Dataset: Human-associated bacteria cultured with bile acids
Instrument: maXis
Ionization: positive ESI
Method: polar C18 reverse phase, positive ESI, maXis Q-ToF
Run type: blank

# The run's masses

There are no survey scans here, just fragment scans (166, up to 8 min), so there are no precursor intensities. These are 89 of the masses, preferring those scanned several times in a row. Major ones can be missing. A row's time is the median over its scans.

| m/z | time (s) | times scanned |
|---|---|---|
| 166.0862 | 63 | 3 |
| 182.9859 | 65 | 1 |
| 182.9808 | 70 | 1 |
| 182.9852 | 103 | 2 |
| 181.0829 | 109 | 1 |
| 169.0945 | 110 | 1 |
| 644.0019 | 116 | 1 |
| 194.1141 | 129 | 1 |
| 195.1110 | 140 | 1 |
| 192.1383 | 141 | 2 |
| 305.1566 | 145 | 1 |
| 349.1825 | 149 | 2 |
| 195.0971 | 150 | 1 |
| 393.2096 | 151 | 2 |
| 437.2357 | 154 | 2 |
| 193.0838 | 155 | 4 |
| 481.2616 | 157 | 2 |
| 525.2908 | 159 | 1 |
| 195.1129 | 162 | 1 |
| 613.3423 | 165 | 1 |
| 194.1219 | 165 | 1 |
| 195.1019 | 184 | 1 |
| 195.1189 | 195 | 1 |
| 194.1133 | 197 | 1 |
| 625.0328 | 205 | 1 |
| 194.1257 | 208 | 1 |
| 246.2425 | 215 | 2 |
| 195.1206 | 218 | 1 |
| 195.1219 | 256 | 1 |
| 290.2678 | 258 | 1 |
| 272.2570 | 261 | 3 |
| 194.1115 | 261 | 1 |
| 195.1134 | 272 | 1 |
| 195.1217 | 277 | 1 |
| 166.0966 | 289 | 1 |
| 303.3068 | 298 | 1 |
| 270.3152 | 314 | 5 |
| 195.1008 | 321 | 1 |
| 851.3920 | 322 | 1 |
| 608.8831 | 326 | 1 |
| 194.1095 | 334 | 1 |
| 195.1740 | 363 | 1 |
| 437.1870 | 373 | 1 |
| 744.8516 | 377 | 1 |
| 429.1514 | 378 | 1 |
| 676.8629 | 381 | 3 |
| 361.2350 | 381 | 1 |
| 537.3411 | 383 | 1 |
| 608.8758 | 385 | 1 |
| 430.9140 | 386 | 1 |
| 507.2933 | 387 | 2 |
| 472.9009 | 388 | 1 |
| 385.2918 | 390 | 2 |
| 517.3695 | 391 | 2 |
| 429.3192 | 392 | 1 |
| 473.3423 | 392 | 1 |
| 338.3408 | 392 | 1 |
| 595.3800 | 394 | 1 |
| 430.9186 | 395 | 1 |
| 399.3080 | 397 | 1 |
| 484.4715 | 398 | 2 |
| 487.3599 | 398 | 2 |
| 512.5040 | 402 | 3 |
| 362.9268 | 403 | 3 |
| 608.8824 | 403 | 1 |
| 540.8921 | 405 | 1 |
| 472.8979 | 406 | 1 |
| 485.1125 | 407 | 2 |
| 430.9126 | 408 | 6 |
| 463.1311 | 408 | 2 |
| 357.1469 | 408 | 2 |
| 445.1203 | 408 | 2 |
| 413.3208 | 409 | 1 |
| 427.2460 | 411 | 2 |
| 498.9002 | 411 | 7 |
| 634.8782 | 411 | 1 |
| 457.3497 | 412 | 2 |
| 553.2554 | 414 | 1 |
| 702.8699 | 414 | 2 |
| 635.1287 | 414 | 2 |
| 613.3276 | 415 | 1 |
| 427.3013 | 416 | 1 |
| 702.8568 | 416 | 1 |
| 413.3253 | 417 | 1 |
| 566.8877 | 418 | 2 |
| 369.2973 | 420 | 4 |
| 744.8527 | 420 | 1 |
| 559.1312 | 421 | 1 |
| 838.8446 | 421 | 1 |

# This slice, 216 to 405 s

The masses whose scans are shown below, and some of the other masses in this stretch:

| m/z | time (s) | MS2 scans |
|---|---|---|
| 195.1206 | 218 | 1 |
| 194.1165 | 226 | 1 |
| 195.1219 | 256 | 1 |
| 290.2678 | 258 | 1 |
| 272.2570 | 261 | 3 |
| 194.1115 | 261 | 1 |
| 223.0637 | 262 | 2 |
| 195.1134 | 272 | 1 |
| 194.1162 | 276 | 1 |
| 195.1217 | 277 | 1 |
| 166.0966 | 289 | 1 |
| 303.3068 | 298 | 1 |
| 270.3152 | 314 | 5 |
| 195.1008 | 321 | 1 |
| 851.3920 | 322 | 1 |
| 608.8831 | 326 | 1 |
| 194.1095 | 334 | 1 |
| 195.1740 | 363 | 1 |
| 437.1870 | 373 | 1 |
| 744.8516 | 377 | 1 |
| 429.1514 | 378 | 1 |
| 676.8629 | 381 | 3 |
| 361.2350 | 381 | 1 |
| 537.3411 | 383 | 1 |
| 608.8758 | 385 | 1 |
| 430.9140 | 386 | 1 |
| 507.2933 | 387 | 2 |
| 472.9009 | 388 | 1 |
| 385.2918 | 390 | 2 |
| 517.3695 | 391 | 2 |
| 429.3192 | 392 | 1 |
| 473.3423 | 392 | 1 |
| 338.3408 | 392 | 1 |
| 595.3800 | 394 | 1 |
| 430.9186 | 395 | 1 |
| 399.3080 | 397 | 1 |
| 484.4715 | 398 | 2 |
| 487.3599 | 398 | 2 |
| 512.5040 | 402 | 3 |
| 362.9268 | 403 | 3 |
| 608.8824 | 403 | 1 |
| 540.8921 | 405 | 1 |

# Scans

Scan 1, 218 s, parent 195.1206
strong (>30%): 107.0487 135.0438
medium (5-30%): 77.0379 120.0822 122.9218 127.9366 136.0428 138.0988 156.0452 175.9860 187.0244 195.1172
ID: The ion is C11H16NO2+. What was isolated is the M+1 isotope of that ion.

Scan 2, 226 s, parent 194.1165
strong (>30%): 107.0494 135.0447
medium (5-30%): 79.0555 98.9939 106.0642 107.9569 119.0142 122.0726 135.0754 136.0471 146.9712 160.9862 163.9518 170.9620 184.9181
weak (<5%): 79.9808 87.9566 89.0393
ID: The ion is C11H16NO2+. A better scan would help confirm this.
Annotated peaks:
- 89.0393 C7H5+
- 106.0642 C7H8N+ (C4H8O2 lost)
- 107.0494 C7H7O+ (C4H9NO lost)
- 135.0447 C8H7O2+ (C3H9N lost)
Candidates, with the chance of each:
- 11% (4-carboxyphenyl)methyl-trimethylazanium, C[N+](C)(C)Cc1ccc(C(=O)O)cc1 as [M]+
- 3% 2-phenyl-2-(trimethylazaniumyl)acetate, C[N+](C)(C)C(C(=O)[O-])c1ccccc1 as [M+H]+
- 3% C[N+](C)(C)CC(=O)c1ccc(O)cc1 as [M]+ (in silico)
- 83% none of these

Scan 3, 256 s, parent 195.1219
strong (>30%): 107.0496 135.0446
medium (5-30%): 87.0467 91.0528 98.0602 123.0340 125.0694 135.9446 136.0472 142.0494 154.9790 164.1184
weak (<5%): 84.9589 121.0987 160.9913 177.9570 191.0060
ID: Fragments with one fitting formula: 98.0602 C5H8NO+.

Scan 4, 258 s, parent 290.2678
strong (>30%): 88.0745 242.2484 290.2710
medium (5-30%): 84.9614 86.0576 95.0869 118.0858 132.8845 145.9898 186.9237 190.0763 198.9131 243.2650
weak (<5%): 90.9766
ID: Best ion formula, uncertain: C16H36NO3+. A better scan would help confirm this.
Annotated peaks:
- 118.0858 C5H12NO2+
- 242.2484 C15H32NO+ (CH4O2 lost)
- 290.2710 precursor

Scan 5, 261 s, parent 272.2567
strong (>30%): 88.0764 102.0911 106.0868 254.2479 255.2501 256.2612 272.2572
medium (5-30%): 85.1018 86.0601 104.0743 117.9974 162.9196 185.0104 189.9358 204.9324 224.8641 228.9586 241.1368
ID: The ion is C16H34NO2+. A better scan would help confirm this.

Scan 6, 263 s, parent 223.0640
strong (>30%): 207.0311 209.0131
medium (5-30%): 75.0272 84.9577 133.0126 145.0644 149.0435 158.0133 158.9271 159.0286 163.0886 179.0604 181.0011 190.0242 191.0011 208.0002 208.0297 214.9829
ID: Best ion formula, uncertain: C9H19S3+. A better scan would help confirm this. Much of the strong signal is not assigned to this ion.

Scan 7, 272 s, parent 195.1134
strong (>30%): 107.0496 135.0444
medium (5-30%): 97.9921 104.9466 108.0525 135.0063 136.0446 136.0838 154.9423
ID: The ion is C10H15N2O2+. A better scan would help confirm this.
Annotated peaks:
- 107.0496 C7H7O+ (C3H8N2O lost)
- 135.0444 C8H7O2+ (C2H8N2 lost)
Candidates for C10H14N2O2 [M+H]+, with the chance of each:
- 5% 2-aminoethyl 4-(aminomethyl)benzoate, NCCOC(=O)c1ccc(CN)cc1
- 3% N-(2-aminoethyl)-2-(4-hydroxyphenyl)acetamide, NCCNC(=O)Cc1ccc(O)cc1
- 3% 4-[(2-aminoethylamino)methyl]benzoic acid, NCCNCc1ccc(C(=O)O)cc1
- 89% none of these

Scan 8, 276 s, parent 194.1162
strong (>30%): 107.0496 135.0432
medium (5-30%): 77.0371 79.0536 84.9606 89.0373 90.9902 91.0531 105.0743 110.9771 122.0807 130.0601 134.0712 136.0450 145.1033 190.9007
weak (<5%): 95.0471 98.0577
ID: Neutral losses: C3H9N to 135.0432. Fragments with one fitting formula: 107.0496 C7H7O+, 79.0536 C6H7+.

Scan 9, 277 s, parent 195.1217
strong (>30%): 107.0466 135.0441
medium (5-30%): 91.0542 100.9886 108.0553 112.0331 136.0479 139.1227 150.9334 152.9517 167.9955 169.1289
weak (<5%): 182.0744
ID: The ion is C11H16NO2+. What was isolated is the M+1 isotope of that ion.

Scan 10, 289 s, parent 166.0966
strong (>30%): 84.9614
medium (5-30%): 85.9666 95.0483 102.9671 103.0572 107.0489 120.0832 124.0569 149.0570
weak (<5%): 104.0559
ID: Best ion formula, uncertain: C8H12N3O+. A better scan would help confirm this. Much of the strong signal is not assigned to this ion.

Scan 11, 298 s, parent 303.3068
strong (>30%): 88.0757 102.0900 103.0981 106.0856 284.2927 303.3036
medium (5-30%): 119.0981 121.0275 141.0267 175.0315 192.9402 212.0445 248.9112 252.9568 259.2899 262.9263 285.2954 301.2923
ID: Fragments with one fitting formula: 103.0981 C3H11N4+, 88.0757 C4H10NO+.

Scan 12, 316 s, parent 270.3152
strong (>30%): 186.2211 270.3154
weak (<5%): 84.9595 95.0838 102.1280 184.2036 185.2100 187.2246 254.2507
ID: The ion is C18H40N+. A better scan would help confirm this.
Annotated peaks:
- 102.1280 C6H16N+
- 186.2211 C12H28N+ (C6H12 lost)
- 270.3154 precursor

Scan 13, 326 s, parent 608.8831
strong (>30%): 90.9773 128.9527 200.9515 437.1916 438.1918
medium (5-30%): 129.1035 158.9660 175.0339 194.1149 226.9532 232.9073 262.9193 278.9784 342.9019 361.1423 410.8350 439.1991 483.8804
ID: Reads as inorganic or metal-containing ion.

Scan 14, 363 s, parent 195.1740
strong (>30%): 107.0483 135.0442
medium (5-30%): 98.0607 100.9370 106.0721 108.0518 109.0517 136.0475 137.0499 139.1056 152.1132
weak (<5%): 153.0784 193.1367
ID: The ion is C13H23O+. A better scan would help confirm this. Much of the strong signal is not assigned to this ion.

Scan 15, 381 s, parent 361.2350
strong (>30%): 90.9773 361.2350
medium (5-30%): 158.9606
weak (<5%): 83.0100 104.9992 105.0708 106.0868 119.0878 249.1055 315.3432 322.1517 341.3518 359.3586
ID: Best ion formula, uncertain: C20H34NaO4+. A better scan would help confirm this.

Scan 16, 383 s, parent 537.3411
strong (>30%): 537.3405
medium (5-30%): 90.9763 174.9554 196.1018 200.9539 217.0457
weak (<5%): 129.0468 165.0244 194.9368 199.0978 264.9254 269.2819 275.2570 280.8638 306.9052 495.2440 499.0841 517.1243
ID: Best ion formula, uncertain: C28H50NaO8+. A better scan would help confirm this.

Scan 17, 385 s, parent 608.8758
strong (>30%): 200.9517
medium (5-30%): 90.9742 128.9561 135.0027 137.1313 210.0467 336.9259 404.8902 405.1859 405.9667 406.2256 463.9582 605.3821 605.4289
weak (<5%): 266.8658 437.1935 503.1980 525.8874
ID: Reads as inorganic or metal-containing ion. A better scan would help confirm this.

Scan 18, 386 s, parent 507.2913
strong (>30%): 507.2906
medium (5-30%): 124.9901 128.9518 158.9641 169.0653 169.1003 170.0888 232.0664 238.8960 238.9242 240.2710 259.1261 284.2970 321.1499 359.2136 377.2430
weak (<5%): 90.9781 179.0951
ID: Best ion formula, uncertain: C26H44NaO8+. A better scan would help confirm this.

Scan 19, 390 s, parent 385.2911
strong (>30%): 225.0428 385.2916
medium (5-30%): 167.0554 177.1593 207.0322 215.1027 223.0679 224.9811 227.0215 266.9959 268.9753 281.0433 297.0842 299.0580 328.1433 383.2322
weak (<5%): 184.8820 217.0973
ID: Reads as siloxane background ion. A better scan would help confirm this.

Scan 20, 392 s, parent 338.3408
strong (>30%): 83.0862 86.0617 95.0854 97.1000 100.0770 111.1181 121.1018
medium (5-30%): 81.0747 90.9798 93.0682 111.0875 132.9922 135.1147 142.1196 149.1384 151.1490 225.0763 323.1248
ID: The ion is C22H44NO+.

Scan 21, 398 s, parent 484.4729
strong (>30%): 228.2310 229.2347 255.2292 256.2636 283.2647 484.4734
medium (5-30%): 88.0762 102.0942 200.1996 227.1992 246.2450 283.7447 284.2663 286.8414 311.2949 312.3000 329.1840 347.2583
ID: The ion is C30H62NO3+. A better scan would help confirm this.
Annotated peaks:
- 88.0762 C4H10NO+
- 227.1992 C14H27O2+
- 228.2310 C14H30NO+
- 256.2636 C16H34NO+
- 283.2647 C18H35O2+
- 311.2949 C20H39O2+
- 484.4734 precursor

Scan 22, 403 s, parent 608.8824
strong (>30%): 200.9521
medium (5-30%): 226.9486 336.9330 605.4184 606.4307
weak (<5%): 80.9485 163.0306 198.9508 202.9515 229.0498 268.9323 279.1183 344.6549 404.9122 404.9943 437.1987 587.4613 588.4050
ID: Reads as inorganic or metal-containing ion.

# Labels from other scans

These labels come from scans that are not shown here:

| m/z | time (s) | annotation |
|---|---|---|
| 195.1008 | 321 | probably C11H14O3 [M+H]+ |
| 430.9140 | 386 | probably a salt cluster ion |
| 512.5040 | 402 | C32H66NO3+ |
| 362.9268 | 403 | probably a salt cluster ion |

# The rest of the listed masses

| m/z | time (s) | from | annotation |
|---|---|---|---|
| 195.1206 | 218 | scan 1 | perhaps an isotope peak of C11H16NO2+ |
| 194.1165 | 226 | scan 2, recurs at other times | probably C11H16NO2+ (perhaps background, or a peak's tail) |
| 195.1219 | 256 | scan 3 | no label |
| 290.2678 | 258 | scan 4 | tentatively C16H36NO3+ |
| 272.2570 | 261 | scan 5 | probably C16H34NO2+ |
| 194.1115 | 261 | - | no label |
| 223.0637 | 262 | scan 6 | tentatively C9H19S3+ (the spectrum may be mixed) |
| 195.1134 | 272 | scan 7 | probably C10H15N2O2+ |
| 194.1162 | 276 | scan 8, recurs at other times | no label (perhaps background, or a peak's tail) |
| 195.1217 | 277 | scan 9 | perhaps an isotope peak of C11H16NO2+ |
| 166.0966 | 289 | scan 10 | tentatively C8H12N3O+ (the spectrum may be mixed) |
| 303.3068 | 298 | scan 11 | no label |
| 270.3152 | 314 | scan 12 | probably C18H40N+ |
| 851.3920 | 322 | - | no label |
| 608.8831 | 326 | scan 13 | probably an inorganic or metal-containing ion |
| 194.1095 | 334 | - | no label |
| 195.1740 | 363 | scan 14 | probably C13H23O+ (the spectrum may be mixed) |
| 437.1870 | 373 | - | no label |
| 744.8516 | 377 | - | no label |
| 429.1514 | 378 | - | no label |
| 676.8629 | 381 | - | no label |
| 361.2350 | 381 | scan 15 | tentatively C20H34NaO4+ |
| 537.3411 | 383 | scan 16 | tentatively C28H50NaO8+ |
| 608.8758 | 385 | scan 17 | probably an inorganic or metal-containing ion |
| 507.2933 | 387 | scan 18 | tentatively C26H44NaO8+ |
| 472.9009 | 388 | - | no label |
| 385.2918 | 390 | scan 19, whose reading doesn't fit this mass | no label |
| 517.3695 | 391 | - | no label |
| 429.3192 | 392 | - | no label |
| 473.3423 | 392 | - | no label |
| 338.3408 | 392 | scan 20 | probably C22H44NO+ |
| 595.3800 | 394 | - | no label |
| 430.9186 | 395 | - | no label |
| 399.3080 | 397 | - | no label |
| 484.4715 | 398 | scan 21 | probably C30H62NO3+ |
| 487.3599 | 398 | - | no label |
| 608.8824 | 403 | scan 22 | probably an inorganic or metal-containing ion |
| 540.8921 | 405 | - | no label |